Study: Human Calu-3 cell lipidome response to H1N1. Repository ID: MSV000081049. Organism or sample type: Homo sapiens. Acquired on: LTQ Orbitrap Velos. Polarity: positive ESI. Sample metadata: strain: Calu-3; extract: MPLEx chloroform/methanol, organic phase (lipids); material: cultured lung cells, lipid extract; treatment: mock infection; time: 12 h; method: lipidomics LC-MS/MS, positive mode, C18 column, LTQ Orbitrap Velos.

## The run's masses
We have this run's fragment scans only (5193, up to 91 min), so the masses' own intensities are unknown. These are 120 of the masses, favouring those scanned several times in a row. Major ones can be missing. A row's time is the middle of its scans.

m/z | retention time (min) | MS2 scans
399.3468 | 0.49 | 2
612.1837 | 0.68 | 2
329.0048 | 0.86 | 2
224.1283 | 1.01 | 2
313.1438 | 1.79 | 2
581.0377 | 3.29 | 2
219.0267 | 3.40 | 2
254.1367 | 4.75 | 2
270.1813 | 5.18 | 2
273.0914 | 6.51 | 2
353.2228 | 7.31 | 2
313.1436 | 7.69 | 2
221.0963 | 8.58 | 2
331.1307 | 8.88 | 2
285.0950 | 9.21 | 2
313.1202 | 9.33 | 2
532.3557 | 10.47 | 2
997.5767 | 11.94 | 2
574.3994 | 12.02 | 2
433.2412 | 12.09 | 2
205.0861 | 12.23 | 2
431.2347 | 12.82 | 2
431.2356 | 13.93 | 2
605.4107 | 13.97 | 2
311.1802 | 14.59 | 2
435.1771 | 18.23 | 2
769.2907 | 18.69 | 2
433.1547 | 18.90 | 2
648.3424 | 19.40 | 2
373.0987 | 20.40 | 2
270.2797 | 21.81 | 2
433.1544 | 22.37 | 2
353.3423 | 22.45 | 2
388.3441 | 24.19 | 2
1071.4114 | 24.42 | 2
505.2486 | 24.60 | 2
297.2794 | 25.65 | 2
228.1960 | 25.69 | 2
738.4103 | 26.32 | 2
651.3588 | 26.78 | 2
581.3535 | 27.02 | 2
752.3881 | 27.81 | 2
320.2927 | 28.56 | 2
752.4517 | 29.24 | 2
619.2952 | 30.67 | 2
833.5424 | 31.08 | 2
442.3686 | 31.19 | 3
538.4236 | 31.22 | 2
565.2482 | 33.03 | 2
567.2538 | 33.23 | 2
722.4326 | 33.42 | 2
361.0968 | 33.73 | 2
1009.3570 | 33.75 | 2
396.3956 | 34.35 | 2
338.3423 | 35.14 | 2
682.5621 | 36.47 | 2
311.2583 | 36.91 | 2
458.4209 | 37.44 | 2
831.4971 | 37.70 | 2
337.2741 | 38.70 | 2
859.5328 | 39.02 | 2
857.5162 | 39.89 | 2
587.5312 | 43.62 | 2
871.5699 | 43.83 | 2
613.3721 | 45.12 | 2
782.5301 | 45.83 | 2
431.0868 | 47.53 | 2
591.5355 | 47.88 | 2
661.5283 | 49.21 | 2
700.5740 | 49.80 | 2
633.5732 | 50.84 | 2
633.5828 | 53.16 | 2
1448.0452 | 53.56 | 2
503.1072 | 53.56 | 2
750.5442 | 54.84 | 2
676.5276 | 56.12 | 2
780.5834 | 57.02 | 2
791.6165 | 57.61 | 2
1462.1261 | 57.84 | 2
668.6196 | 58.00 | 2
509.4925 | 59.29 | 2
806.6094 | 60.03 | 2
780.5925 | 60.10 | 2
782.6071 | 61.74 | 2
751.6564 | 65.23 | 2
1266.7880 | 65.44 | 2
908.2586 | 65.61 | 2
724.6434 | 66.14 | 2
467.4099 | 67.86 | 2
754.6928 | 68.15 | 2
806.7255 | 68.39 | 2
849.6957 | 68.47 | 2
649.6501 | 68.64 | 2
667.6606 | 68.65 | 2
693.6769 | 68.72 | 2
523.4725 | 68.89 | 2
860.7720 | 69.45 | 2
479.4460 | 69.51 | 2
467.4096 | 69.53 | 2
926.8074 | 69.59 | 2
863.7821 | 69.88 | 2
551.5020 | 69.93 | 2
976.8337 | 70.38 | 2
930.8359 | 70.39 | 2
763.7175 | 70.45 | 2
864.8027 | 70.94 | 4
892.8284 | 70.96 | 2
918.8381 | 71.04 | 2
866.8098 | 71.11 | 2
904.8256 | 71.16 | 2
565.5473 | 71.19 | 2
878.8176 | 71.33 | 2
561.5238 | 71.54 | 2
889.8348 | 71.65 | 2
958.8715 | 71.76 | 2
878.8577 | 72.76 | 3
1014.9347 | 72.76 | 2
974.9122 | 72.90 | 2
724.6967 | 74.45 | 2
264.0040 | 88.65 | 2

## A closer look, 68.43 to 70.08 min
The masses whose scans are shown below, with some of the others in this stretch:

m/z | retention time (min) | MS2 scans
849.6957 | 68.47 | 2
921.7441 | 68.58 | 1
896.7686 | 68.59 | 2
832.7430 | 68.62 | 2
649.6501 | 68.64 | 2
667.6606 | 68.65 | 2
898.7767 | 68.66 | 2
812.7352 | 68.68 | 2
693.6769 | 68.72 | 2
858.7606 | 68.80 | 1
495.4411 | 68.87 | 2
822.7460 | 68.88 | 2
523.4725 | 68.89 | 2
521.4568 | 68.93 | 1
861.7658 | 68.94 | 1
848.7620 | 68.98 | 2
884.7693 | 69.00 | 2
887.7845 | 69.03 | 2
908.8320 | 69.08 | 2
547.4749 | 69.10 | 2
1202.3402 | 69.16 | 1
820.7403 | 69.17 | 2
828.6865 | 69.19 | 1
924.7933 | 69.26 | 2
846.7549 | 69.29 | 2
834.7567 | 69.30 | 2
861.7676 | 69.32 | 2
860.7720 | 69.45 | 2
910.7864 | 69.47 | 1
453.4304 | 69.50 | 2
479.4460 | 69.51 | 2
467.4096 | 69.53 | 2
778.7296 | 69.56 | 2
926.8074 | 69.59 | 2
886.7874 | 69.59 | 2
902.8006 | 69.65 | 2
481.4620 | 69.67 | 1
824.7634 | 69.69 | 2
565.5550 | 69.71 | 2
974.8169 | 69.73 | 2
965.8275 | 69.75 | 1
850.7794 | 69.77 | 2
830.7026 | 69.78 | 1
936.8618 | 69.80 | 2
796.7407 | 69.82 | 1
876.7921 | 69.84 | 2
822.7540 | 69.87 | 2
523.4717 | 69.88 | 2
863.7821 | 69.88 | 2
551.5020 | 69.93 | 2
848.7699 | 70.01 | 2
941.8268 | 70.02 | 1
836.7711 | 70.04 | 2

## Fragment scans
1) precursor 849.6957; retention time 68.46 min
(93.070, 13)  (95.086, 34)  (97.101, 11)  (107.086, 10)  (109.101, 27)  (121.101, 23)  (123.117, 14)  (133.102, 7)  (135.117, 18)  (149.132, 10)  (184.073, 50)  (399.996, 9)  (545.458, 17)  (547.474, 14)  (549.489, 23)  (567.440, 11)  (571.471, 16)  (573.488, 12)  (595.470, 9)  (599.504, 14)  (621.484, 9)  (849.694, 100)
By mass alone: 149.132 C11H17+, 135.117 C10H15+, 133.102 C10H13+, 123.117 C9H15+, 121.101 C9H13+, 109.101 C8H13+, 107.086 C8H11+, 97.101 C7H13+, 95.086 C7H11+, 93.070 C7H9+.

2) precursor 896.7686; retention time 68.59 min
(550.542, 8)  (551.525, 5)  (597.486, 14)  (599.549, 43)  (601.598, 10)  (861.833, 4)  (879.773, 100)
Ion formula C57H102NO6+; adduct and structure open. This scan alone may not settle the call.

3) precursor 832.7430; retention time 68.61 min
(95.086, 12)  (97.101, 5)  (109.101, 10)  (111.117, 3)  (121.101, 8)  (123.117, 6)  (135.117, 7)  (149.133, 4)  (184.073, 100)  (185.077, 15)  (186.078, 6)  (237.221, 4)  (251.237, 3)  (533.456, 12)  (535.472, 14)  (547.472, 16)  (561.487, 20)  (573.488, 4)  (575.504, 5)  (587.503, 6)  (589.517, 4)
By mass alone: 135.117 C10H15+, 123.117 C9H15+, 121.101 C9H13+, 109.101 C8H13+, 95.086 C7H11+.

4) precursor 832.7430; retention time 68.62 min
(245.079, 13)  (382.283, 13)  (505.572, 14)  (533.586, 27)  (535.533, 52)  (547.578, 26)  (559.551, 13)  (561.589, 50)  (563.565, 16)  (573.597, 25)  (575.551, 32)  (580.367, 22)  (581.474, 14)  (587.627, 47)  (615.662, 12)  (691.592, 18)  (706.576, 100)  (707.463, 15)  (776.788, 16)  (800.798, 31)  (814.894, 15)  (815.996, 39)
Best ion formula, uncertain: C52H98NO6+. This scan alone may not settle the call.

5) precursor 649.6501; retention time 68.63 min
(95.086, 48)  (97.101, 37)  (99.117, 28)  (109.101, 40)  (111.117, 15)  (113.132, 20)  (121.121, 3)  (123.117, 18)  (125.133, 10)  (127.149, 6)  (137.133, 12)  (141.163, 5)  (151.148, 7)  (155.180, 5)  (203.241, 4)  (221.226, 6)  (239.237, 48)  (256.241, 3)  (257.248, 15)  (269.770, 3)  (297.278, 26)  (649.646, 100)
Ranked ion formulas (unconfirmed): C43H85O3+, score 0.85. If right, neutral C43H84O3, [M+H]+. If C43H85O3+: fragment formulas: 297.278 C19H37O2+, 257.248 C16H33O2+, 239.237 C16H31O+, 221.226 C16H29+, 155.180 C11H23+, 151.148 C11H19+, 137.133 C10H17+, 127.149 C9H19+, 125.133 C9H17+, 123.117 C9H15+, 113.132 C8H17+, 111.117 C8H15+, 109.101 C8H13+, 99.117 C7H15+, 97.101 C7H13+, 95.086 C7H11+.

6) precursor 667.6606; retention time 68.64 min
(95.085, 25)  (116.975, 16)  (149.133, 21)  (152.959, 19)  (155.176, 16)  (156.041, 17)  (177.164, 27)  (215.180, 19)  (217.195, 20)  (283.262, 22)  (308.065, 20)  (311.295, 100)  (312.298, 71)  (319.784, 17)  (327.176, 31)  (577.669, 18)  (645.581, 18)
By mass alone: 149.133 C11H17+, 95.085 C7H11+.

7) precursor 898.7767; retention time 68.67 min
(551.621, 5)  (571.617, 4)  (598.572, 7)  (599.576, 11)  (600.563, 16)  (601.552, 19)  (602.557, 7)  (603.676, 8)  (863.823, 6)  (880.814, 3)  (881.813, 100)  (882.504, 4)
Best ion formula, uncertain: C57H102NO6+. The selected precursor is its M+2 isotope peak.

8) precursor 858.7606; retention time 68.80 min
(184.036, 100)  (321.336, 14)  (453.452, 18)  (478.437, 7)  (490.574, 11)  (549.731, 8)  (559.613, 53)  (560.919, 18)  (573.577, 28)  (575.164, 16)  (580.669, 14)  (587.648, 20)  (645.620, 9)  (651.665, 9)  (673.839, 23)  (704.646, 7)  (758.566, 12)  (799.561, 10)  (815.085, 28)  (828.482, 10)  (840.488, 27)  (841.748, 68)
Best ion formula, uncertain: C54H100NO6+. This scan alone may not settle the call.

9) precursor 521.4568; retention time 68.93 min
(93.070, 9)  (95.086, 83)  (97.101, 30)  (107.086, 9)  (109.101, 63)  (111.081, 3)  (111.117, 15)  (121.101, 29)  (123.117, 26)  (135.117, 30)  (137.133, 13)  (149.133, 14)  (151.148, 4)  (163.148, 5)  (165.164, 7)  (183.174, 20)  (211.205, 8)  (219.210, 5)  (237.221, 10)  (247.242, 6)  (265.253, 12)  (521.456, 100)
Ion formula C33H61O4+; adduct and structure open. Class: Glycerolipids.
Fragment ions: m/z 93.070 C7H9+ | m/z 95.086 C7H11+ | m/z 97.101 C7H13+ | m/z 107.086 C8H11+ | m/z 109.101 C8H13+ | m/z 111.081 C7H11O+ | m/z 111.117 C8H15+ | m/z 121.101 C9H13+ | m/z 123.117 C9H15+ | m/z 135.117 C10H15+ | m/z 137.133 C10H17+ | m/z 149.133 C11H17+ | m/z 151.148 C11H19+ | m/z 163.148 C12H19+ | m/z 165.164 C12H21+ | m/z 183.174 C12H23O+ | m/z 211.205 C14H27O+ | m/z 219.210 C16H27+ | m/z 237.221 C16H29O+ | m/z 247.242 C18H31+ | m/z 265.253 C18H33O+ | m/z 521.456 C33H61O4+ precursor

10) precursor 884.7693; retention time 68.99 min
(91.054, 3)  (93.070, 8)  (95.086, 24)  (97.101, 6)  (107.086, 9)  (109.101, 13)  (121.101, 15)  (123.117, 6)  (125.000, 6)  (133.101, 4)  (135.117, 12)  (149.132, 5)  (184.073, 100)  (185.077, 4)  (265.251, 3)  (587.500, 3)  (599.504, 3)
By mass alone: 149.132 C11H17+, 135.117 C10H15+, 123.117 C9H15+, 121.101 C9H13+, 109.101 C8H13+, 107.086 C8H11+, 97.101 C7H13+, 95.086 C7H11+, 93.070 C7H9+.

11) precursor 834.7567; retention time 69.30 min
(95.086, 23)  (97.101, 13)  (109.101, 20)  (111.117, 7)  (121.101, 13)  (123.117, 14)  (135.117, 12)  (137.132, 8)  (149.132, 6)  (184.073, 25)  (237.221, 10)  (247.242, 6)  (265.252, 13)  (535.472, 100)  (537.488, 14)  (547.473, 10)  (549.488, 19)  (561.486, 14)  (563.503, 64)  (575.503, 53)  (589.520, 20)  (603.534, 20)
Level 3: TG 49:2 | C52H96O6 | [M+NH4]+. Only the total of carbons and double bonds is known.
Fragment ions: m/z 95.086 C7H11+ | m/z 97.101 C7H13+ | m/z 109.101 C8H13+ | m/z 111.117 C8H15+ | m/z 121.101 C9H13+ | m/z 123.117 C9H15+ | m/z 135.117 C10H15+ | m/z 137.132 C10H17+ | m/z 149.132 C11H17+ | m/z 237.221 C16H29O+ | m/z 247.242 C18H31+ | m/z 265.252 C18H33O+ | m/z 535.472 C34H63O4+ | m/z 537.488 C34H65O4+ | m/z 547.473 C35H63O4+ | m/z 549.488 C35H65O4+ | m/z 561.486 C36H65O4+ | m/z 563.503 C36H67O4+ | m/z 575.503 C37H67O4+ | m/z 589.520 C38H69O4+ | m/z 603.534 C39H71O4+

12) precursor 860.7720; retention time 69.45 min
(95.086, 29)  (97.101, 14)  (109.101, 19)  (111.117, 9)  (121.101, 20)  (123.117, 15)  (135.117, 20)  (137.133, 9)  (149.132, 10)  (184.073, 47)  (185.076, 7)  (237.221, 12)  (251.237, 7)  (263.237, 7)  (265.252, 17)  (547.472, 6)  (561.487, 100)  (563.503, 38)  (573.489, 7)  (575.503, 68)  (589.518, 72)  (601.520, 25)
Lipid: TG 51:3 (C54H98O6, [M+NH4]+). Only the total of carbons and double bonds is known.
Fragment ions: m/z 95.086 C7H11+ | m/z 97.101 C7H13+ | m/z 109.101 C8H13+ | m/z 111.117 C8H15+ | m/z 121.101 C9H13+ | m/z 123.117 C9H15+ | m/z 135.117 C10H15+ | m/z 137.133 C10H17+ | m/z 149.132 C11H17+ | m/z 237.221 C16H29O+ | m/z 251.237 C17H31O+ | m/z 263.237 C18H31O+ | m/z 265.252 C18H33O+ | m/z 547.472 C35H63O4+ | m/z 561.487 C36H65O4+ | m/z 563.503 C36H67O4+ | m/z 573.489 C37H65O4+ | m/z 575.503 C37H67O4+ | m/z 589.518 C38H69O4+ | m/z 601.520 C39H69O4+

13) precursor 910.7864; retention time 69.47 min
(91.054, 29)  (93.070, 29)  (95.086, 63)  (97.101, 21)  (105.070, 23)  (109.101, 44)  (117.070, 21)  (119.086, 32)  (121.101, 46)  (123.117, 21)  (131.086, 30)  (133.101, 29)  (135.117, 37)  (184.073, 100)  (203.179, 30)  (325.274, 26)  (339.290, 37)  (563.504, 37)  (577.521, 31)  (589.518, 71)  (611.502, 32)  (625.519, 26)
[M+NH4]+ of TG 55:6, C58H100O6 (rule-based lipid annotation). Sum composition; the individual chains are not resolved.
Fragment ions: m/z 91.054 C7H7+ | m/z 93.070 C7H9+ | m/z 95.086 C7H11+ | m/z 97.101 C7H13+ | m/z 105.070 C8H9+ | m/z 109.101 C8H13+ | m/z 117.070 C9H9+ | m/z 119.086 C9H11+ | m/z 121.101 C9H13+ | m/z 123.117 C9H15+ | m/z 131.086 C10H11+ | m/z 133.101 C10H13+ | m/z 135.117 C10H15+ | m/z 203.179 C15H23+ | m/z 325.274 C20H37O3+ | m/z 339.290 C21H39O3+ | m/z 563.504 C36H67O4+ | m/z 577.521 C37H69O4+ | m/z 589.518 C38H69O4+ | m/z 611.502 C40H67O4+ | m/z 625.519 C41H69O4+

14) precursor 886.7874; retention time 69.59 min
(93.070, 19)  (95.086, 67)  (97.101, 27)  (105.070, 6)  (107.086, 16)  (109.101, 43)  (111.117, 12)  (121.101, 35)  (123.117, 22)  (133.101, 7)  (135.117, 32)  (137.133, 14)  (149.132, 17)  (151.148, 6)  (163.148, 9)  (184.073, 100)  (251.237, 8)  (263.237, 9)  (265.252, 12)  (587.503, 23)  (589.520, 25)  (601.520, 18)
Level 3: TG 53:4 | C56H100O6 | [M+NH4]+. Sum composition; the individual chains are not resolved.
Fragment ions: m/z 93.070 C7H9+ | m/z 95.086 C7H11+ | m/z 97.101 C7H13+ | m/z 105.070 C8H9+ | m/z 107.086 C8H11+ | m/z 109.101 C8H13+ | m/z 111.117 C8H15+ | m/z 121.101 C9H13+ | m/z 123.117 C9H15+ | m/z 133.101 C10H13+ | m/z 135.117 C10H15+ | m/z 137.133 C10H17+ | m/z 149.132 C11H17+ | m/z 151.148 C11H19+ | m/z 163.148 C12H19+ | m/z 251.237 C17H31O+ | m/z 263.237 C18H31O+ | m/z 265.252 C18H33O+ | m/z 587.503 C38H67O4+ | m/z 589.520 C38H69O4+ | m/z 601.520 C39H69O4+

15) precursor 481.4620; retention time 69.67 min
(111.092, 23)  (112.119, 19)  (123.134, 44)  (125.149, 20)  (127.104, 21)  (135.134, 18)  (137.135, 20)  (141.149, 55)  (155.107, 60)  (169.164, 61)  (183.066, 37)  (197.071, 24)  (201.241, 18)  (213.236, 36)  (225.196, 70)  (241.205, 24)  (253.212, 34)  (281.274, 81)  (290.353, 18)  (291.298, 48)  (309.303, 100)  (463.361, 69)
By mass alone: 155.107 C9H15O2+, 111.092 C6H11N2+.

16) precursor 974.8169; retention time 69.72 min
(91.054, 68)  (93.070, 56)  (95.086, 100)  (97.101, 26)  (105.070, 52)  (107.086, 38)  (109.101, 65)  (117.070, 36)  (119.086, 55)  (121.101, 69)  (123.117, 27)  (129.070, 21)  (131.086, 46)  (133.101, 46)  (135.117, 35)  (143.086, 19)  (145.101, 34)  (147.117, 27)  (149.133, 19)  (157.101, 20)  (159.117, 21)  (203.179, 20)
Best ion formula, uncertain: C63H108NO6+.
Fragment ions: m/z 91.054 C7H7+ | m/z 93.070 C7H9+ | m/z 95.086 C7H11+ | m/z 97.101 C7H13+ | m/z 105.070 C8H9+ | m/z 107.086 C8H11+ | m/z 109.101 C8H13+ | m/z 117.070 C9H9+ | m/z 119.086 C9H11+ | m/z 121.101 C9H13+ | m/z 123.117 C9H15+ | m/z 129.070 C10H9+ | m/z 131.086 C10H11+ | m/z 133.101 C10H13+ | m/z 135.117 C10H15+ | m/z 143.086 C11H11+ | m/z 145.101 C11H13+ | m/z 147.117 C11H15+ | m/z 149.133 C11H17+ | m/z 157.101 C12H13+ | m/z 159.117 C12H15+ | m/z 203.179 C15H23+

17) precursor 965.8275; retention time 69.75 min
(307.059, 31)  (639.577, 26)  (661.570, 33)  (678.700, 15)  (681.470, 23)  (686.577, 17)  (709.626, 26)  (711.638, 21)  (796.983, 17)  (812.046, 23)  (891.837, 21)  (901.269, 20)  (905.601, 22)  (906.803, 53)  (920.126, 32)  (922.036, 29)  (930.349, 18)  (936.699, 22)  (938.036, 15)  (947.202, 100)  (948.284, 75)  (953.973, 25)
Best ion formula, uncertain: C61H109N2O6+. Another ion of the same compound would help confirm this.

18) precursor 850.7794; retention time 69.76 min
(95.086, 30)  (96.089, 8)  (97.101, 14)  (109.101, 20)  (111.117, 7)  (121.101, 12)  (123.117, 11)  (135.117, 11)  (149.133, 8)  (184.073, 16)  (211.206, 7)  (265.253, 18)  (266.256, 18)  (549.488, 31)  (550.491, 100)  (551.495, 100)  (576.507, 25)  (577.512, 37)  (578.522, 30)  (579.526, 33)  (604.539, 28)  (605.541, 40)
By mass alone: 149.133 C11H17+, 135.117 C10H15+, 123.117 C9H15+, 121.101 C9H13+, 111.117 C8H15+, 109.101 C8H13+, 97.101 C7H13+, 95.086 C7H11+.

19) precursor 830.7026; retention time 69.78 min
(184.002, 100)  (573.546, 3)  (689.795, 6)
Best ion formula, uncertain: C48H97NO7P+. This scan alone may not settle the call.

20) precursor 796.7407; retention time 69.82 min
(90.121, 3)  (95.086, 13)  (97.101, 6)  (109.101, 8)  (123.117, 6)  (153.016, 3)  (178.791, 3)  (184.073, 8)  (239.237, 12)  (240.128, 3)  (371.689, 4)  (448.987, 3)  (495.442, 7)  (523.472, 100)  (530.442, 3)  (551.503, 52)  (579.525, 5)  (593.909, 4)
Level 3: TG 46:0 | C49H94O6 | [M+NH4]+. Only the total of carbons and double bonds is known.
Fragment ions: m/z 95.086 C7H11+ | m/z 97.101 C7H13+ | m/z 109.101 C8H13+ | m/z 123.117 C9H15+ | m/z 239.237 C16H31O+ | m/z 495.442 C31H59O4+ | m/z 523.472 C33H63O4+ | m/z 551.503 C35H67O4+

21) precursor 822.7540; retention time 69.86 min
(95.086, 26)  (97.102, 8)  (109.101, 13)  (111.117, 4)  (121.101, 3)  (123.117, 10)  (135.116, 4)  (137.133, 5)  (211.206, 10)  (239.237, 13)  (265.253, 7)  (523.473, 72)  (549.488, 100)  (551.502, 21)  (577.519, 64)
Lipid: TG 48:1 (C51H96O6, [M+NH4]+).
Fragment ions: m/z 95.086 C7H11+ | m/z 97.102 C7H13+ | m/z 109.101 C8H13+ | m/z 111.117 C8H15+ | m/z 123.117 C9H15+ | m/z 137.133 C10H17+ | m/z 211.206 C14H27O+ | m/z 239.237 C16H31O+ | m/z 265.253 C18H33O+ | m/z 523.473 C33H63O4+ | m/z 549.488 C35H65O4+ | m/z 551.502 C35H67O4+ | m/z 577.519 C37H69O4+

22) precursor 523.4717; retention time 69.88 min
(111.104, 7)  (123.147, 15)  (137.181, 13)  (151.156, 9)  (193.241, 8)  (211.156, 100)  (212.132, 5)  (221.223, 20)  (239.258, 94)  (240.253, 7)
Ion formula C33H63O4+; adduct and structure open. This scan alone may not settle the call.

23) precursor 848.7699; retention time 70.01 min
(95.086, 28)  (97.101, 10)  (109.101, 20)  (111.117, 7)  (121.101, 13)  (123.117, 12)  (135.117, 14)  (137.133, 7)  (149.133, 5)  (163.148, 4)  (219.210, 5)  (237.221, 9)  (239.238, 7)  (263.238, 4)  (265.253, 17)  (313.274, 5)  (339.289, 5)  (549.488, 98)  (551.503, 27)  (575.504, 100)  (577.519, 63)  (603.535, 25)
Level 3: TG 50:2 | C53H98O6 | [M+NH4]+.
Fragment ions: m/z 95.086 C7H11+ | m/z 97.101 C7H13+ | m/z 109.101 C8H13+ | m/z 111.117 C8H15+ | m/z 121.101 C9H13+ | m/z 123.117 C9H15+ | m/z 135.117 C10H15+ | m/z 137.133 C10H17+ | m/z 149.133 C11H17+ | m/z 163.148 C12H19+ | m/z 237.221 C16H29O+ | m/z 239.238 C16H31O+ | m/z 263.238 C18H31O+ | m/z 265.253 C18H33O+ | m/z 313.274 C19H37O3+ | m/z 339.289 C21H39O3+ | m/z 549.488 C35H65O4+ | m/z 551.503 C35H67O4+ | m/z 575.504 C37H67O4+ | m/z 577.519 C37H69O4+ | m/z 603.535 C39H71O4+

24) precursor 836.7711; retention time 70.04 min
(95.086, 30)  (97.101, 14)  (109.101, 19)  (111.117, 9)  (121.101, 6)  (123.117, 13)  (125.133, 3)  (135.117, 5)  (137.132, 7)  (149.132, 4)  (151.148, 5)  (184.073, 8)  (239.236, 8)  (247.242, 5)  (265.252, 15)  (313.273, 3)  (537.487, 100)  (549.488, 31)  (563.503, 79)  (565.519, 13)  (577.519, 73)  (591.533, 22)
triacylglycerol; TG 49:1; C52H98O6; [M+NH4]+. Sum composition; the individual chains are not resolved.
Fragment ions: m/z 95.086 C7H11+ | m/z 97.101 C7H13+ | m/z 109.101 C8H13+ | m/z 111.117 C8H15+ | m/z 121.101 C9H13+ | m/z 123.117 C9H15+ | m/z 135.117 C10H15+ | m/z 137.132 C10H17+ | m/z 151.148 C11H19+ | m/z 239.236 C16H31O+ | m/z 247.242 C18H31+ | m/z 265.252 C18H33O+ | m/z 537.487 C34H65O4+ | m/z 549.488 C35H65O4+ | m/z 563.503 C36H67O4+ | m/z 565.519 C36H69O4+ | m/z 577.519 C37H69O4+ | m/z 591.533 C38H71O4+

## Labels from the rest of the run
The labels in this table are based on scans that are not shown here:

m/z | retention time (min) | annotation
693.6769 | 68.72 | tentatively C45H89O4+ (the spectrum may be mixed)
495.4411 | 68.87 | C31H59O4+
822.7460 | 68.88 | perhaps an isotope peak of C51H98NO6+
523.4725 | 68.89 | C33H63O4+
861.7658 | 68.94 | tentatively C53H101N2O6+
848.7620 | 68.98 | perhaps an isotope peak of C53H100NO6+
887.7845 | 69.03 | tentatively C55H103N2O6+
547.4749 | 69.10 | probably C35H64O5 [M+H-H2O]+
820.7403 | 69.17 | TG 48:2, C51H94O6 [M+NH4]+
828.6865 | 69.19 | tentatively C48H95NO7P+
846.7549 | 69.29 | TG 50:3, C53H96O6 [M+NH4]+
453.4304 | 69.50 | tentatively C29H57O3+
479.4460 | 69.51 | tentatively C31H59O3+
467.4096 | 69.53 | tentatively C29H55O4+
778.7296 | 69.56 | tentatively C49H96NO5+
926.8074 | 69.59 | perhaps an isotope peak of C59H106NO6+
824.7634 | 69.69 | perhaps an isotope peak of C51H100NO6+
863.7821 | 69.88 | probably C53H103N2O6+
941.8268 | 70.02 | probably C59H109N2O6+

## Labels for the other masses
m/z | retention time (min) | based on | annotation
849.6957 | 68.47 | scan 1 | not assigned
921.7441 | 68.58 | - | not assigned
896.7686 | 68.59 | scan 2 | probably C57H102NO6+
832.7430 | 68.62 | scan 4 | tentatively C52H98NO6+
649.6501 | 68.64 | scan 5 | not assigned
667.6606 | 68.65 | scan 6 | not assigned
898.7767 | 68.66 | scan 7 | perhaps an isotope peak of C57H102NO6+
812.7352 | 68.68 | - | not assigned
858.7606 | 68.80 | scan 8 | tentatively C54H100NO6+
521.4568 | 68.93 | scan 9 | C33H61O4+
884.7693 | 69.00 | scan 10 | not assigned
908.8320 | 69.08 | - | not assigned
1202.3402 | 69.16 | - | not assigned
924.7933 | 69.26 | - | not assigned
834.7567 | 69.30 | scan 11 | TG 49:2, C52H96O6 [M+NH4]+
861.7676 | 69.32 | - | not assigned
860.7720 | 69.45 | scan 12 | TG 51:3, C54H98O6 [M+NH4]+
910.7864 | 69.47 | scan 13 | TG 55:6, C58H100O6 [M+NH4]+
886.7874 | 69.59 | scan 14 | TG 53:4, C56H100O6 [M+NH4]+
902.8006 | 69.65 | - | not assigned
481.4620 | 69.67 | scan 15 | not assigned
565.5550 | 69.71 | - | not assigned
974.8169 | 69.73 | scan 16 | tentatively C63H108NO6+
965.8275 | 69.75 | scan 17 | tentatively C61H109N2O6+
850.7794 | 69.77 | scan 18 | not assigned
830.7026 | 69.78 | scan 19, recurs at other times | tentatively C48H97NO7P+ (perhaps background, or a peak's tail)
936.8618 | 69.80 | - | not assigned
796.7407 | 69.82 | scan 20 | TG 46:0, C49H94O6 [M+NH4]+
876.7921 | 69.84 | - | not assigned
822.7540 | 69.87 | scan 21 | TG 48:1, C51H96O6 [M+NH4]+
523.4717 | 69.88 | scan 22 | probably C33H63O4+
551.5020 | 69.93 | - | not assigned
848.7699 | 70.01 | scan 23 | TG 50:2, C53H98O6 [M+NH4]+
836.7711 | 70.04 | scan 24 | TG 49:1, C52H98O6 [M+NH4]+